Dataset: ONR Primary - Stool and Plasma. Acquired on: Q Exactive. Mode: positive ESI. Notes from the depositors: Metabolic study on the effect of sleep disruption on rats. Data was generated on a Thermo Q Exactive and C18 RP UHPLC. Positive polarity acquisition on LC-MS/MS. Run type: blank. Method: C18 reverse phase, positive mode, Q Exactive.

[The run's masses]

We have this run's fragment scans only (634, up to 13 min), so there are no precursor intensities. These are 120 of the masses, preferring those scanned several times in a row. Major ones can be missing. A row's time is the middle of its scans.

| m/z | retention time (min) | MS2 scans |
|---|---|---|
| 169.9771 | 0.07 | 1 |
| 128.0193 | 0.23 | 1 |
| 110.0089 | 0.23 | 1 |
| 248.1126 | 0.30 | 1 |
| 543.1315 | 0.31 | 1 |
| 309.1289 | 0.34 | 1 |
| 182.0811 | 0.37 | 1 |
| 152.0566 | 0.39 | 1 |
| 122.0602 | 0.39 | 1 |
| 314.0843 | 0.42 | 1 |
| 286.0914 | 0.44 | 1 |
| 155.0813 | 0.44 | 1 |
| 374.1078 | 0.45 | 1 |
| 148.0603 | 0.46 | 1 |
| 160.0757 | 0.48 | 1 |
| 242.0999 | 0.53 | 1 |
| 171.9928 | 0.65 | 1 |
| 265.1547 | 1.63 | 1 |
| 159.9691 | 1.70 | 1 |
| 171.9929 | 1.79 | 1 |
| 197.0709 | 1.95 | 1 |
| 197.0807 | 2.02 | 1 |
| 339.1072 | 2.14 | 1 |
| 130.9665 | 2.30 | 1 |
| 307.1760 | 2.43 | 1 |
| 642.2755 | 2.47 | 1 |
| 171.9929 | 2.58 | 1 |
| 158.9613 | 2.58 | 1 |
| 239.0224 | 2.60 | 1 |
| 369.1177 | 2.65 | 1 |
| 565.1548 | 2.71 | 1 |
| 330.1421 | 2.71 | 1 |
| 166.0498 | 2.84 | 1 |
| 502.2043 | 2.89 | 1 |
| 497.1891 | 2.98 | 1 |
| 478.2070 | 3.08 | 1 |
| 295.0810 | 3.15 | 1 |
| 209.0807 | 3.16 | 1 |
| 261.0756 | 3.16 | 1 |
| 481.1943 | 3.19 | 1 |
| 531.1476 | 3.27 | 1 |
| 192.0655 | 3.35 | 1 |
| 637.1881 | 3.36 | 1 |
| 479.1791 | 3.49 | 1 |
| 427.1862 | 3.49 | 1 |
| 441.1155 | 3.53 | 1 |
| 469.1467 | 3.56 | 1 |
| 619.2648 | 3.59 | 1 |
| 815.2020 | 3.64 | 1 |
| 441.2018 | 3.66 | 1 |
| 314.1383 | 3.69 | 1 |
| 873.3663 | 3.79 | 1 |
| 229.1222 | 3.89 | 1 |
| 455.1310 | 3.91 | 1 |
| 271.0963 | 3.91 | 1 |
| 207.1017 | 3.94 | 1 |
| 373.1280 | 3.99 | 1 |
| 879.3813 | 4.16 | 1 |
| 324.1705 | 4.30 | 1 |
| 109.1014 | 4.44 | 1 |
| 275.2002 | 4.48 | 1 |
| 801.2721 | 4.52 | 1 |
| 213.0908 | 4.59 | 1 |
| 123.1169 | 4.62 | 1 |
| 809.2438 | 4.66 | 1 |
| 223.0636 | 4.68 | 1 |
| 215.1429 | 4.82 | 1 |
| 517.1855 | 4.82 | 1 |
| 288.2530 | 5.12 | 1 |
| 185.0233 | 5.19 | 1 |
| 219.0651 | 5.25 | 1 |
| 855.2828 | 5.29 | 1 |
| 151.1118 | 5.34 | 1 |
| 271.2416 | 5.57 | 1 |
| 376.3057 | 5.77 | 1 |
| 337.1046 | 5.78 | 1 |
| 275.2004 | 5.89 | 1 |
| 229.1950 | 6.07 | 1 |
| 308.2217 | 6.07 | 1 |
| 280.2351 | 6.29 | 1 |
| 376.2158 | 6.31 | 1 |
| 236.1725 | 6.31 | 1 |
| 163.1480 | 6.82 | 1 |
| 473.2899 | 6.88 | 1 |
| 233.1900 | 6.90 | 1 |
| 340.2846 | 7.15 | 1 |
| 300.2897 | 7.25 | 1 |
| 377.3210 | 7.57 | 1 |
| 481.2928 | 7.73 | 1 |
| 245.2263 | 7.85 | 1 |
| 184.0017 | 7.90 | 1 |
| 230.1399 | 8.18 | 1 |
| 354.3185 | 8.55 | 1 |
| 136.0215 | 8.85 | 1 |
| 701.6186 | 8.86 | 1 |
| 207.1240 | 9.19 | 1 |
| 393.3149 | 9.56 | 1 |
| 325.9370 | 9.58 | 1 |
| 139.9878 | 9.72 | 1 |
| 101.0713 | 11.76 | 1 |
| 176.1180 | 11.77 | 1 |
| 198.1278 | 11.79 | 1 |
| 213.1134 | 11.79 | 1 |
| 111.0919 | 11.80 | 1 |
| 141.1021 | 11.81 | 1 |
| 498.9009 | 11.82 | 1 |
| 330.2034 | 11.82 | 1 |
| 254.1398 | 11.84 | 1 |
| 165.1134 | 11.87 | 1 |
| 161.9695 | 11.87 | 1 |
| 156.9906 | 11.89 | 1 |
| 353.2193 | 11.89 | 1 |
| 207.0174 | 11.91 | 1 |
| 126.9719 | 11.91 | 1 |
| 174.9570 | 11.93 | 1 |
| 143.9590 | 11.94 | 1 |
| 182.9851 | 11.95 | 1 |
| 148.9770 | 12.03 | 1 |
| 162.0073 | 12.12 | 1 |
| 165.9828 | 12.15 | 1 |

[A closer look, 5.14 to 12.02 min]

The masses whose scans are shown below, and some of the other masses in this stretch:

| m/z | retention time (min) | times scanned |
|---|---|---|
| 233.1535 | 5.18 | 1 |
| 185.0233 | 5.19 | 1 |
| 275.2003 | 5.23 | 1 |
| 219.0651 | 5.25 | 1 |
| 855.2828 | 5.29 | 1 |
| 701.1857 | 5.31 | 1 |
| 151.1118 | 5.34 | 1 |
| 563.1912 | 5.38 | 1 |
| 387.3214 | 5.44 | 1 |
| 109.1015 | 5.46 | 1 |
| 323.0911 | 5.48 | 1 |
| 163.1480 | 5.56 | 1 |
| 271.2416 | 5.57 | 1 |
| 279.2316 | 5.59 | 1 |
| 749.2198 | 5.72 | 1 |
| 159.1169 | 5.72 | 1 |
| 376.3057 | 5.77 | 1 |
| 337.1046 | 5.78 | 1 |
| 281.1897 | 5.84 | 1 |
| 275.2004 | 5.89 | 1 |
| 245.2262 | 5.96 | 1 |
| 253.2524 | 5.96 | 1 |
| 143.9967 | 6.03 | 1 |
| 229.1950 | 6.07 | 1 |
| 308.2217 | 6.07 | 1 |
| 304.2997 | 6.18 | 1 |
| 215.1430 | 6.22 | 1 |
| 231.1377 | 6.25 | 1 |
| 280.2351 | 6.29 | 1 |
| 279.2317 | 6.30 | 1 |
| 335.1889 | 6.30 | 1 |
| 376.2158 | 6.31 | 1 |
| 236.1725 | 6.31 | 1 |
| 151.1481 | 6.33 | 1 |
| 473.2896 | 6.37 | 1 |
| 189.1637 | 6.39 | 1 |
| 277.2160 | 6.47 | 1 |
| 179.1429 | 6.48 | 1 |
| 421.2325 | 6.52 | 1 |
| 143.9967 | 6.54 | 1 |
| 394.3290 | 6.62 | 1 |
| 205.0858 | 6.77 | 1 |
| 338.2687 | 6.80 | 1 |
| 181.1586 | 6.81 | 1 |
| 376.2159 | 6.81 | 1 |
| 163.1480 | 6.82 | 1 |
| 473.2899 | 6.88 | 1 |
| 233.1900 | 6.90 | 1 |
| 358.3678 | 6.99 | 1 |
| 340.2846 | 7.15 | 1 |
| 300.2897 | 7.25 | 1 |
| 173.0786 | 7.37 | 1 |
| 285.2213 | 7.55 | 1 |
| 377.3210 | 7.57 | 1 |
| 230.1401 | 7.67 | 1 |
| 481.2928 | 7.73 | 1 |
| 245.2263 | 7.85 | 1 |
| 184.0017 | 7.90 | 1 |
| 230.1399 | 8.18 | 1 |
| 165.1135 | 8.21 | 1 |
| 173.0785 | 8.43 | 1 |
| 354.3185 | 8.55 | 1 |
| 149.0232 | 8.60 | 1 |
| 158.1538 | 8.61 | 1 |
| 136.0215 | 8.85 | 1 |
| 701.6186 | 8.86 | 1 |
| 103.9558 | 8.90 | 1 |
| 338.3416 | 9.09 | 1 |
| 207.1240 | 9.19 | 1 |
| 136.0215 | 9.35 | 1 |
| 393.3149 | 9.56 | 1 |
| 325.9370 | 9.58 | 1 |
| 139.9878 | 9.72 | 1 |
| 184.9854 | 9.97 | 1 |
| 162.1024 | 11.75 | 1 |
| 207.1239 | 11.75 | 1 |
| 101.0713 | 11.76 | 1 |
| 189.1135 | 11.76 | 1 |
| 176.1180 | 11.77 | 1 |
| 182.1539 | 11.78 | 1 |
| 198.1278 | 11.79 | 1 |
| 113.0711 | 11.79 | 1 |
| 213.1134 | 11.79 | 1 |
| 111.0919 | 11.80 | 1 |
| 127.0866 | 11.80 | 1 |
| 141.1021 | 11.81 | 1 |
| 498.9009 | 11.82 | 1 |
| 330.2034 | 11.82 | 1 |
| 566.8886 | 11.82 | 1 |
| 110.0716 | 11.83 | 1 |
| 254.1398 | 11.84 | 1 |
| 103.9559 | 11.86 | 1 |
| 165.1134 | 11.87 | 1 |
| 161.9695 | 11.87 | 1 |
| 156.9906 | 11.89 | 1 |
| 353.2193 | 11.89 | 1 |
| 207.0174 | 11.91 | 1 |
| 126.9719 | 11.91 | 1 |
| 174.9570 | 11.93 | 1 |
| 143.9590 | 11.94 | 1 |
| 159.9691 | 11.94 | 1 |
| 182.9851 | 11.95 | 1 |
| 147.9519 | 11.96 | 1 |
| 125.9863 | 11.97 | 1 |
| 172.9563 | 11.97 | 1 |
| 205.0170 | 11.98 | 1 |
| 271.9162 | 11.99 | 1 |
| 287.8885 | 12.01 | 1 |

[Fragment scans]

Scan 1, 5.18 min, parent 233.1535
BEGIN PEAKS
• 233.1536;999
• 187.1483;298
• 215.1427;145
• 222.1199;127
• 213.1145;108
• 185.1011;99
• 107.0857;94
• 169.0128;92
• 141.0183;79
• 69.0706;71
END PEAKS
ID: Composition C15H21O2+; not identified further. Confidence 1.00.

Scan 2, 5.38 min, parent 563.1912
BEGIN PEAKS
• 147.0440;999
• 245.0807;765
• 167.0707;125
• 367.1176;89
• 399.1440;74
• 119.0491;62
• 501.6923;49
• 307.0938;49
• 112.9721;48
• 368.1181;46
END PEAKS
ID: Assigned product ions: 367.1176 C21H19O6+, 245.0807 C14H13O4+, 167.0707 C9H11O3+, 147.0440 C9H7O2+. Composition C31H31O10+; not identified further. Confidence 0.95.
Chance of each structure for C31H30O10 [M+H]+: COC(=O)C=Cc1cc(OC)c2c(c1)C(COC(=O)C=Cc1ccc(O)cc1)C(c1cc(OC)c(O)c(OC)c1)O2 (in silico): 0.08; COc1cc(C=C(C=O)C(=Cc2cc(OC)c(O)c(OC)c2)COC(=O)C=Cc2ccc(O)cc2)cc(OC)c1O (in silico): 0.06; none of these: 0.86

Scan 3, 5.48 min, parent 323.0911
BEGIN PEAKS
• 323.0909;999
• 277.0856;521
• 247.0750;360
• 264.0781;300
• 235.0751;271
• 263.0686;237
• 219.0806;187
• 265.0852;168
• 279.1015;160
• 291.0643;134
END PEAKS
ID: Fragments: 277.0856 C18H13O3+, 247.0750 C17H11O2+, 235.0751 C16H11O2+. Composition C19H15O5+; not identified further. Confidence 1.00.

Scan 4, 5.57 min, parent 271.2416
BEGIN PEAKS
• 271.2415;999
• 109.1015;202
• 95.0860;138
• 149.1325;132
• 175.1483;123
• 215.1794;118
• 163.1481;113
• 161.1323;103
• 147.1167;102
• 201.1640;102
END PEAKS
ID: Fragment formulas: 215.1794 C16H23+, 175.1483 C13H19+, 163.1481 C12H19+, 149.1325 C11H17+, 109.1015 C8H13+, 95.0860 C7H11+. Composition C20H31+; not identified further. Confidence 1.00.

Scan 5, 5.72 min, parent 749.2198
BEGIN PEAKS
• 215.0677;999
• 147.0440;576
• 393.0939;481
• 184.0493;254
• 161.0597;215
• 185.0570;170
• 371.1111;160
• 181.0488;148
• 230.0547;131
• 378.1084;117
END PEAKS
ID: Fragments: 393.0939 C20H18NaO7+, 371.1111 C18H20NaO7+, 215.0677 C11H12NaO3+, 185.0570 C10H10NaO2+, 161.0597 C10H9O2+, 147.0440 C9H7O2+. C40H38NaO13+; most likely C40H38O13 as [M+Na]+. No structure assigned. Confidence 0.79.

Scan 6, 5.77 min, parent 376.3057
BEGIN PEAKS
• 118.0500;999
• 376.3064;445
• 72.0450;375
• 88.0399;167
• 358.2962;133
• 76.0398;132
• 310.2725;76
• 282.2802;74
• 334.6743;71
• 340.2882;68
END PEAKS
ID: Fragment formulas: 358.2962 C20H40NO4+, 118.0500 C4H8NO3+, 88.0399 C3H6NO2+, 72.0450 C3H6NO+. C20H42NO5+; most likely C20H41NO5 as [M+H]+. No structure assigned. Confidence 0.97.
Chance of each structure for C20H41NO5 [M+H]+: CCCCCCCCCCCCCCC(O)C(O)C(CO)NCC(=O)O (in silico): 0.19; none of these: 0.81

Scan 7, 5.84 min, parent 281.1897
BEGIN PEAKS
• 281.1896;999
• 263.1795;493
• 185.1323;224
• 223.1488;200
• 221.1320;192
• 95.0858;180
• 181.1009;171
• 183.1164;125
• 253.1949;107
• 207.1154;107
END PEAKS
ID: Peaks explained: 263.1795 C20H23+, 185.1323 C14H17+. Composition C20H25O+; not identified further. Confidence 0.99.

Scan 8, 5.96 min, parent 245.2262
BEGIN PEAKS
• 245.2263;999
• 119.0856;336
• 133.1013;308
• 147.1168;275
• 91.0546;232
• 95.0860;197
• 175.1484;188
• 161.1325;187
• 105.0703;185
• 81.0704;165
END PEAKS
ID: Assigned product ions: 147.1168 C11H15+, 133.1013 C10H13+, 119.0856 C9H11+, 91.0546 C7H7+. Composition C18H29+; not identified further. Confidence 1.00.

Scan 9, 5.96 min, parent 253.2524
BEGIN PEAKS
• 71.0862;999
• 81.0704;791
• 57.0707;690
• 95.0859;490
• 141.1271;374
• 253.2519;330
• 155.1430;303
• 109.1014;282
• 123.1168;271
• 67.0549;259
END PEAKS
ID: Fragments: 155.1430 C10H19O+, 141.1271 C9H17O+, 95.0859 C7H11+, 81.0704 C6H9+, 71.0862 C5H11+, 57.0707 C4H9+. Composition C17H33O+; not identified further. Confidence 1.00. Class: Fatty Acyls.

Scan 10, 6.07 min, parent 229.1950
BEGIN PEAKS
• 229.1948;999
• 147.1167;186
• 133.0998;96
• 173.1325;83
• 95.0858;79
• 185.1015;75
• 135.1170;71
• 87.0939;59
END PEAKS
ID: Assigned ions: 173.1325 C13H17+, 147.1167 C11H15+. Composition C17H25+; not identified further. Confidence 0.95.

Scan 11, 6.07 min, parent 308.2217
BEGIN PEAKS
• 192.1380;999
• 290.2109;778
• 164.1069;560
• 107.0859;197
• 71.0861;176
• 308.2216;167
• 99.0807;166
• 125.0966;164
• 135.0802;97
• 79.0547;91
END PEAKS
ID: Fragments: 290.2109 C18H28NO2+, 192.1380 C12H18NO+, 164.1069 C10H14NO+, 107.0859 C8H11+. C18H30NO3+; most likely C18H29NO3 as [M+H]+. No structure assigned. Confidence 0.93.

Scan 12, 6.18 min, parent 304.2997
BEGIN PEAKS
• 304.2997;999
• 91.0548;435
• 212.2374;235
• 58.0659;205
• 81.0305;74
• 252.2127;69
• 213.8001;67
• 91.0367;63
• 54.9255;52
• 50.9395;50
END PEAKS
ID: Assigned ions: 212.2374 C14H30N+, 91.0548 C7H7+, 58.0659 C3H8N+. [M]+ of C21H38N: Benzododecinium, CCCCCCCCCCCC[N+](C)(C)Cc1ccccc1, or an isomer much like it. Confidence 0.93. Class: Benzene and substituted derivatives.

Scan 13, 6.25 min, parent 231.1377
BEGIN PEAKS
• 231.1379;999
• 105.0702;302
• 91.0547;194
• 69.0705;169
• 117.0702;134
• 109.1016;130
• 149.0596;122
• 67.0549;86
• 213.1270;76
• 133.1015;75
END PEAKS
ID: Peaks explained: 105.0702 C8H9+, 91.0547 C7H7+, 69.0705 C5H9+. Composition C15H19O2+; not identified further. Confidence 0.99.

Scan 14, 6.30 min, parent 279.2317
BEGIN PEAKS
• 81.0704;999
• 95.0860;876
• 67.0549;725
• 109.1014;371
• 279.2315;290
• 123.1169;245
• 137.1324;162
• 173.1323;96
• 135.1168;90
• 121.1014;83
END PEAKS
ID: Assigned product ions: 95.0860 C7H11+, 81.0704 C6H9+. Composition C18H31O2+; not identified further. Confidence 1.00. Class: Fatty Acyls.

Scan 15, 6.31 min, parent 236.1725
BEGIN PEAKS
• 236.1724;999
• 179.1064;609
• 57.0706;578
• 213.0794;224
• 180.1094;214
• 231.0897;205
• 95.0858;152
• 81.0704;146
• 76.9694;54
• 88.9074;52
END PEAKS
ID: C15H23O2+; most likely C15H22O2 as [M+H]+. No structure assigned. The selected precursor is its M+1 isotope peak. Confidence 0.90.

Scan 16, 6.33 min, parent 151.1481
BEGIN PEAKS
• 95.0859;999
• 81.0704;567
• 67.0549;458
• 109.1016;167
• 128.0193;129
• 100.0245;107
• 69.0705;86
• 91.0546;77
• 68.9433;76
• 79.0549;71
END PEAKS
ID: Peaks explained: 109.1016 C8H13+, 95.0859 C7H11+, 81.0704 C6H9+, 79.0549 C6H7+, 69.0705 C5H9+, 67.0549 C5H7+. Composition C11H19+; not identified further. Confidence 1.00.

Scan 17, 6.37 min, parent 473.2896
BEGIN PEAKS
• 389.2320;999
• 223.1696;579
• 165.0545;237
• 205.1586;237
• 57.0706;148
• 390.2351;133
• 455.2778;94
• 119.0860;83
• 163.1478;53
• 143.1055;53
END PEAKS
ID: Fragments: 389.2320 C23H33O5+, 223.1696 C14H23O2+, 165.0545 C9H9O3+. Composition C28H41O6+; not identified further. Confidence 0.99.

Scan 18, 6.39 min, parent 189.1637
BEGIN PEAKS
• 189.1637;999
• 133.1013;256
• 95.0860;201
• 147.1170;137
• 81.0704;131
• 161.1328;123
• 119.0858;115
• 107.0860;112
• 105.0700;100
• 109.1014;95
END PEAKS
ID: Composition C14H21+; not identified further. Confidence 1.00.

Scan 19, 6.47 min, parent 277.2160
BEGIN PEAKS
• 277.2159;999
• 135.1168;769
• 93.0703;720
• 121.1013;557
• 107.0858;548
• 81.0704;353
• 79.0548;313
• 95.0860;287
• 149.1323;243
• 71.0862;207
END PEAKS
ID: Composition C18H29O2+; not identified further. Confidence 1.00.

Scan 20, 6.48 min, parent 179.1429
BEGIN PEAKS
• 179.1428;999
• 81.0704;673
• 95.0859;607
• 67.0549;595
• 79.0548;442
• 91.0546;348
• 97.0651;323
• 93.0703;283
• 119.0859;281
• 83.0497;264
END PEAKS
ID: Assigned product ions: 97.0651 C6H9O+, 95.0859 C7H11+, 91.0546 C7H7+, 81.0704 C6H9+, 79.0548 C6H7+, 67.0549 C5H7+. Composition C12H19O+; not identified further. Confidence 0.99.

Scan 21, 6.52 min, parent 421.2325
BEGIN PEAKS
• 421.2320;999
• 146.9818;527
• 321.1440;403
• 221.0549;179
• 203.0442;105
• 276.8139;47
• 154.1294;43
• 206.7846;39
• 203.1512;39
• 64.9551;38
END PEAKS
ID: Fragment formulas: 321.1440 C12H27NaO6P+, 146.9818 C2H5NaO4P+. C18H39NaO7P+; most likely C18H39O7P as [M+Na]+. No structure assigned. Confidence 0.99. Class: Organic phosphoric acids and derivatives.
Chance of each structure for C18H39O7P [M+Na]+: Tri(butoxyethyl)phosphate, CCCCOCCOP(=O)(OCCOCCCC)OCCOCCCC: 0.17; none of these: 0.83

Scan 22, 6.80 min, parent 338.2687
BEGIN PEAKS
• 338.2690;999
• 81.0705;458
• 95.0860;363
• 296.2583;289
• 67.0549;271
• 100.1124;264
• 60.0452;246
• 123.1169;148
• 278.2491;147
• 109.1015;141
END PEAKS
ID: Assigned ions: 95.0860 C7H11+, 81.0705 C6H9+. Composition C20H36NO3+; not identified further. Confidence 0.99.

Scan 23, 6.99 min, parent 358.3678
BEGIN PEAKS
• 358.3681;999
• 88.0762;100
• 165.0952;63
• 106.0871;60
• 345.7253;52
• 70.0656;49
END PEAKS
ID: Peaks explained: 106.0871 C4H12NO2+, 88.0762 C4H10NO+, 70.0656 C4H8N+. Composition C22H48NO2+; not identified further. Confidence 0.96.

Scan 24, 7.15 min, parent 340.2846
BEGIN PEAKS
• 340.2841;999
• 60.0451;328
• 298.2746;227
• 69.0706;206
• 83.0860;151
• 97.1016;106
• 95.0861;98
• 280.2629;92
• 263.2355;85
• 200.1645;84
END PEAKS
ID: Fragment formulas: 298.2746 C18H36NO2+, 60.0451 C2H6NO+. Composition C20H38NO3+; not identified further. Confidence 1.00.

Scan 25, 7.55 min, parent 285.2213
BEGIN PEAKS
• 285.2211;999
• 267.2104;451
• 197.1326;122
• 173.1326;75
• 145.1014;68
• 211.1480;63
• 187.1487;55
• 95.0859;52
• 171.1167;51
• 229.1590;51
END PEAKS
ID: Assigned ions: 267.2104 C20H27+, 197.1326 C15H17+, 173.1326 C13H17+, 145.1014 C11H13+. Composition C20H29O+; not identified further. Confidence 0.99.

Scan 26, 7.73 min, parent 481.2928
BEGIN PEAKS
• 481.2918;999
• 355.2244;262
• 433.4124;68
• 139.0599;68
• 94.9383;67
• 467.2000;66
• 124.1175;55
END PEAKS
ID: Candidate ion formulas, none certain: C23H46O8P+, score 0.14. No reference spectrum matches.

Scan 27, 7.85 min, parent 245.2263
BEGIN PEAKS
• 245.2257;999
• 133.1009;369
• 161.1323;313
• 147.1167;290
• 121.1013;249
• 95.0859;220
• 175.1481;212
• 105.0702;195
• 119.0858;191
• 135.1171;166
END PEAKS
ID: Fragment formulas: 161.1323 C12H17+, 147.1167 C11H15+, 133.1009 C10H13+. Composition C18H29+; not identified further. Confidence 1.00.

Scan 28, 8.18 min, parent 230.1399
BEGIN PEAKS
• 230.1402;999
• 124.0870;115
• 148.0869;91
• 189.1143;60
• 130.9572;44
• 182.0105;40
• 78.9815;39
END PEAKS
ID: Peaks explained: 148.0869 C8H10N3+, 124.0870 C6H10N3+. Composition C12H16N5+; not identified further. Confidence 1.00.

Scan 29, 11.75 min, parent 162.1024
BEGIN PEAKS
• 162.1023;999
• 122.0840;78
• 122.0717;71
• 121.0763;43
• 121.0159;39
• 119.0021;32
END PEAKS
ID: Assigned product ions: 122.0717 C6H8N3+, 121.0763 C7H9N2+. Composition C9H12N3+; not identified further. Confidence 0.96.

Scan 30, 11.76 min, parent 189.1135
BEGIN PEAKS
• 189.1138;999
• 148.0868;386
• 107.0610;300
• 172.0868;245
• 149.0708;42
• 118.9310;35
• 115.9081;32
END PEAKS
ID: Composition C10H13N4+; not identified further. Confidence 0.99.

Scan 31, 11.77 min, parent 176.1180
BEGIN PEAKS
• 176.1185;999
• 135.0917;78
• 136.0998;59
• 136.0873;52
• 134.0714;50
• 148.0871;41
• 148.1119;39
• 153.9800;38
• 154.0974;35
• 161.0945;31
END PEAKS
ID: Fragments: 148.0871 C8H10N3+, 136.0873 C7H10N3+, 135.0917 C8H11N2+, 134.0714 C7H8N3+. Composition C10H14N3+; not identified further. Confidence 0.93.

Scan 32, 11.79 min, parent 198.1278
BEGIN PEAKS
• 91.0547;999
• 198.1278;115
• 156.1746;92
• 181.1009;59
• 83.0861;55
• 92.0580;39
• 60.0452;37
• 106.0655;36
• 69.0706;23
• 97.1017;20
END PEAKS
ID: Fragment formulas: 181.1009 C14H13+, 91.0547 C7H7+, 83.0861 C6H11+. Composition C14H16N+; not identified further. Confidence 1.00. Class: Benzene and substituted derivatives.

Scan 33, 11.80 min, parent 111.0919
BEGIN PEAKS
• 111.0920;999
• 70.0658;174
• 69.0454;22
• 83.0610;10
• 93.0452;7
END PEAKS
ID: Peaks explained: 83.0610 C4H7N2+, 70.0658 C4H8N+, 69.0454 C3H5N2+. Composition C6H11N2+; not identified further. Confidence 1.00.

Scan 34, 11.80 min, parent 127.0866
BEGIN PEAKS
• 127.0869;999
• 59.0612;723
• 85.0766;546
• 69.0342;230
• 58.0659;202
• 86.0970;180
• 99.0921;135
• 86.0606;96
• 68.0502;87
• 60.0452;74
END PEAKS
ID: Assigned ions: 85.0766 C4H9N2+, 59.0612 C2H7N2+. C6H11N2O+; most likely C6H10N2O as [M+H]+. No structure assigned. Confidence 0.91.
Chance of each structure for C6H10N2O [M+H]+: 2,4-dimethyl-4,5-dihydro-1H-pyrimidin-6-one, CC1=NC(C)CC(=O)N1: 0.45; 2-methyl-1,4,5,6-tetrahydro-1,3-diazepin-7-one, CC1=NCCCC(=O)N1: 0.06; none of these: 0.49

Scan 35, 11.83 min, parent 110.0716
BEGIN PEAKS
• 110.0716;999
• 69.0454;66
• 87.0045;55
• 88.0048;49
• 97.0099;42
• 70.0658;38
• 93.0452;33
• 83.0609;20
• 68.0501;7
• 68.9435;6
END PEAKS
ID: Peaks explained: 93.0452 C5H5N2+, 70.0658 C4H8N+, 69.0454 C3H5N2+. Composition C5H8N3+; not identified further. Confidence 1.00.

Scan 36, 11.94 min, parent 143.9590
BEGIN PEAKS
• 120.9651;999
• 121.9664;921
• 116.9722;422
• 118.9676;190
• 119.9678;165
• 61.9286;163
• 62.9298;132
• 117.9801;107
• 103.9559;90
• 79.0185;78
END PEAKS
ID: Reads as inorganic or metal-containing ion. Confidence 0.80.

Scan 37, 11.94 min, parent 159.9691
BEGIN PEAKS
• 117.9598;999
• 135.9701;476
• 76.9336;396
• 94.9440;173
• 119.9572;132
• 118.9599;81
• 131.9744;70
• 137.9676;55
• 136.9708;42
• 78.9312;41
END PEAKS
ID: Reads as inorganic or metal-containing ion. Confidence 0.80.

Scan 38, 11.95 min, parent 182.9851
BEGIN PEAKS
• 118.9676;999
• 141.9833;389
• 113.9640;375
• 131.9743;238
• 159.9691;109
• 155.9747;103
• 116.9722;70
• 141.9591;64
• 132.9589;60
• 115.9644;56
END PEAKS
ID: Reads as inorganic or metal-containing ion. Confidence 0.80.

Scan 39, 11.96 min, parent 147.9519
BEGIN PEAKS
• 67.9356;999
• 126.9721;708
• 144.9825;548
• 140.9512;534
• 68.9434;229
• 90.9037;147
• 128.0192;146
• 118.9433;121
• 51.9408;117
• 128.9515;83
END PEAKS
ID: Reads as inorganic or metal-containing ion. Confidence 0.80.

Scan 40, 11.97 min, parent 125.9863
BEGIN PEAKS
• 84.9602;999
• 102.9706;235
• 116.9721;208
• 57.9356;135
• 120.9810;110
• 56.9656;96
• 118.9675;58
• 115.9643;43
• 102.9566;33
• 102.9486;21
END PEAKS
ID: Reads as inorganic or metal-containing ion. Confidence 0.80.

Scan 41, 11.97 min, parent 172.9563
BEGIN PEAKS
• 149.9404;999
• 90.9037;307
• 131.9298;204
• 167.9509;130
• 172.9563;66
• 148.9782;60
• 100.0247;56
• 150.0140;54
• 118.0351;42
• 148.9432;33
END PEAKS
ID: Reads as inorganic or metal-containing ion. Confidence 0.80.

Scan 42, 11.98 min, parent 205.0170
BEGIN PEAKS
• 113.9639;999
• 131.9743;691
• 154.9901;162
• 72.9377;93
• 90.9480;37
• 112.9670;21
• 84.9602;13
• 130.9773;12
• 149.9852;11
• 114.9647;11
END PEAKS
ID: Reads as inorganic or metal-containing ion. Confidence 0.80.

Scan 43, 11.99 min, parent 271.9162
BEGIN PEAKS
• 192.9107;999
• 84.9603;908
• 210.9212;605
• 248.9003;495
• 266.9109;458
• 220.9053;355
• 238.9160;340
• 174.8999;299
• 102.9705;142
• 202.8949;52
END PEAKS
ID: Reads as inorganic or metal-containing ion. Confidence 0.80.

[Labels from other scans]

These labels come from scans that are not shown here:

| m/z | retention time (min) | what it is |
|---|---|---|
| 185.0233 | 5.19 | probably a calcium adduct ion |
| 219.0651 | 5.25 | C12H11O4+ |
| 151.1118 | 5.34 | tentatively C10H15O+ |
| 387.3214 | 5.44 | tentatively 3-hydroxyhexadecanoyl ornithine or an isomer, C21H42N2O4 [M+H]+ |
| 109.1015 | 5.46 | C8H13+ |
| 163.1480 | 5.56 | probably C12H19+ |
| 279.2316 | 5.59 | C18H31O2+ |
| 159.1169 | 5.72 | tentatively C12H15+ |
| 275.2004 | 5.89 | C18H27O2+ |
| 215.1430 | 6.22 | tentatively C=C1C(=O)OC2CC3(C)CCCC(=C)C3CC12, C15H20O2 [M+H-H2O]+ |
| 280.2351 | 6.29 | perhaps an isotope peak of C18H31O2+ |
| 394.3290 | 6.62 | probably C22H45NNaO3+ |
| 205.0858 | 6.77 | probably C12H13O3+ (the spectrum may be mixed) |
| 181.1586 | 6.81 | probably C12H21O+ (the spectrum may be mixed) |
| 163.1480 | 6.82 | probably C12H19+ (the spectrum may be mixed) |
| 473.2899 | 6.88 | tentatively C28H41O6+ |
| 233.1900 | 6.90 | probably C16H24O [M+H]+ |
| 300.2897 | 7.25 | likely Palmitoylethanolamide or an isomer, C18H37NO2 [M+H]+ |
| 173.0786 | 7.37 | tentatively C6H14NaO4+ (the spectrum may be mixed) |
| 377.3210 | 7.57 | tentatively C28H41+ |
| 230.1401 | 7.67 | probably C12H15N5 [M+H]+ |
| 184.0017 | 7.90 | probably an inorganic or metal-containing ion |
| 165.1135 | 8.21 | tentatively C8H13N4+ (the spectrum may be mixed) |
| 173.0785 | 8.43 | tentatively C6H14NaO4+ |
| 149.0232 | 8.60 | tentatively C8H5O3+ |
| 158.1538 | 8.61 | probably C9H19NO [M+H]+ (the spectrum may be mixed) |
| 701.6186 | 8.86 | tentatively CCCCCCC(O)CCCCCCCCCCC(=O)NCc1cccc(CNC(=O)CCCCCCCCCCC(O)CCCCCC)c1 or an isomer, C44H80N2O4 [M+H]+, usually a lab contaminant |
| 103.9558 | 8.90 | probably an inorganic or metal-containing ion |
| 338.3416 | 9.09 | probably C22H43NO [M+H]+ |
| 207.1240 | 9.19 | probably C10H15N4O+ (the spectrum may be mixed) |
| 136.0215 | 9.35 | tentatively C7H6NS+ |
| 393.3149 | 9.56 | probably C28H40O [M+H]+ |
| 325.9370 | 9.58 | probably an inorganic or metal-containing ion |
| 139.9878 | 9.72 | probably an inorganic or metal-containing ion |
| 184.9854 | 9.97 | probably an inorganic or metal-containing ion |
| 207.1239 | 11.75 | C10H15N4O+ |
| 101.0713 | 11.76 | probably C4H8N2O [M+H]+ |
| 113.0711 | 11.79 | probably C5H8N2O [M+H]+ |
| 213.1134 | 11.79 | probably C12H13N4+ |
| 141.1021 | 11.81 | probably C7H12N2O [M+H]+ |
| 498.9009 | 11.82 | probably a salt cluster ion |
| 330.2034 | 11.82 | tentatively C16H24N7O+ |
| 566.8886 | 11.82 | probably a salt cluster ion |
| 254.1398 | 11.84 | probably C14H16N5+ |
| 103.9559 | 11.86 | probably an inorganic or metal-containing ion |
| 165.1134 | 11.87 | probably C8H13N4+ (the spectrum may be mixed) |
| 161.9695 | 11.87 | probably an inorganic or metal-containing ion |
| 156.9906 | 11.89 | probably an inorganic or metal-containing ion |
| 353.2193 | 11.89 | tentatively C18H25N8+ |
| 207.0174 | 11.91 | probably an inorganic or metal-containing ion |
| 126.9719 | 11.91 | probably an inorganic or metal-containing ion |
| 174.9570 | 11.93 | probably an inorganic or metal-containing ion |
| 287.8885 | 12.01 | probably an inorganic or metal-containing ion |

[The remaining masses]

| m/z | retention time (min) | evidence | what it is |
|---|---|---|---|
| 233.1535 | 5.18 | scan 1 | C15H21O2+ |
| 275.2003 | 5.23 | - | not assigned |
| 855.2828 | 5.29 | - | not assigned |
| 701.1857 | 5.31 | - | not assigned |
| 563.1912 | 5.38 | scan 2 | C31H31O10+ |
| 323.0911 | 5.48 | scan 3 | C19H15O5+ |
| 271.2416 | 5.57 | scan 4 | C20H31+ |
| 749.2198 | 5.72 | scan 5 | probably C40H38O13 [M+Na]+ |
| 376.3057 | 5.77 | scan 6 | probably C20H41NO5 [M+H]+ |
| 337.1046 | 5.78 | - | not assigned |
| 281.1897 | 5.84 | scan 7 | C20H25O+ |
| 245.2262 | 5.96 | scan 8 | C18H29+ |
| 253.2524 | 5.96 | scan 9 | C17H33O+ |
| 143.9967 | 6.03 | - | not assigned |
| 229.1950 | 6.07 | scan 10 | C17H25+ |
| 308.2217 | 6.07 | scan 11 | probably C18H29NO3 [M+H]+ |
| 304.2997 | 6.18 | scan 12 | Benzododecinium or an isomer, C21H38N [M]+, usually a lab contaminant |
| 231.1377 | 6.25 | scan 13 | C15H19O2+ |
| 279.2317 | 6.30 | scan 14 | C18H31O2+ |
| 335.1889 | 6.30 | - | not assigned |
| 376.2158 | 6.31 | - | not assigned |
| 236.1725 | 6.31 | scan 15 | perhaps an isotope peak of C15H23O2+ |
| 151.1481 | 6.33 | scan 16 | C11H19+ |
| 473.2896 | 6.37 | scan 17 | C28H41O6+ |
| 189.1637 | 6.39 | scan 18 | C14H21+ |
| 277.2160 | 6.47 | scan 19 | C18H29O2+ |
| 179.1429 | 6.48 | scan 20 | C12H19O+ |
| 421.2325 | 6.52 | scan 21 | probably C18H39O7P [M+Na]+ |
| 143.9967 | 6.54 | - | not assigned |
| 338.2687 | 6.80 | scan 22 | C20H36NO3+ |
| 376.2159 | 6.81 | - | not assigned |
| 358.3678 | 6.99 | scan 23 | C22H48NO2+ |
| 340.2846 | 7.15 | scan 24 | C20H38NO3+ |
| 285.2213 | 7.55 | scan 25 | C20H29O+ |
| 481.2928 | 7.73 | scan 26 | not assigned |
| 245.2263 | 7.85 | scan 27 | C18H29+ |
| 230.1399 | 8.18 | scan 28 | C12H16N5+ |
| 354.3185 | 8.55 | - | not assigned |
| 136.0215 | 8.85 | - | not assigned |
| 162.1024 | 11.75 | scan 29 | C9H12N3+ |
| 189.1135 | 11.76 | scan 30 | C10H13N4+ |
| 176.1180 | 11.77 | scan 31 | C10H14N3+ |
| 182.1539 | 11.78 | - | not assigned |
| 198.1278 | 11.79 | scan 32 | C14H16N+ |
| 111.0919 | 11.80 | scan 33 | C6H11N2+ |
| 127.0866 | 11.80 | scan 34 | probably C6H10N2O [M+H]+ |
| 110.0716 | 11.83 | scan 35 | C5H8N3+ |
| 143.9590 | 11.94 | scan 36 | probably an inorganic or metal-containing ion |
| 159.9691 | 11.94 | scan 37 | probably an inorganic or metal-containing ion |
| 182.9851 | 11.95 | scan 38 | probably an inorganic or metal-containing ion |
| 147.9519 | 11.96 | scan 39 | probably an inorganic or metal-containing ion |
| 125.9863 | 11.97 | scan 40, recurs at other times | probably an inorganic or metal-containing ion (perhaps background, or a peak's tail) |
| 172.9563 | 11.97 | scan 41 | probably an inorganic or metal-containing ion |
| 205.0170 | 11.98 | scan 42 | probably an inorganic or metal-containing ion |
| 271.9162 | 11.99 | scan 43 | probably an inorganic or metal-containing ion |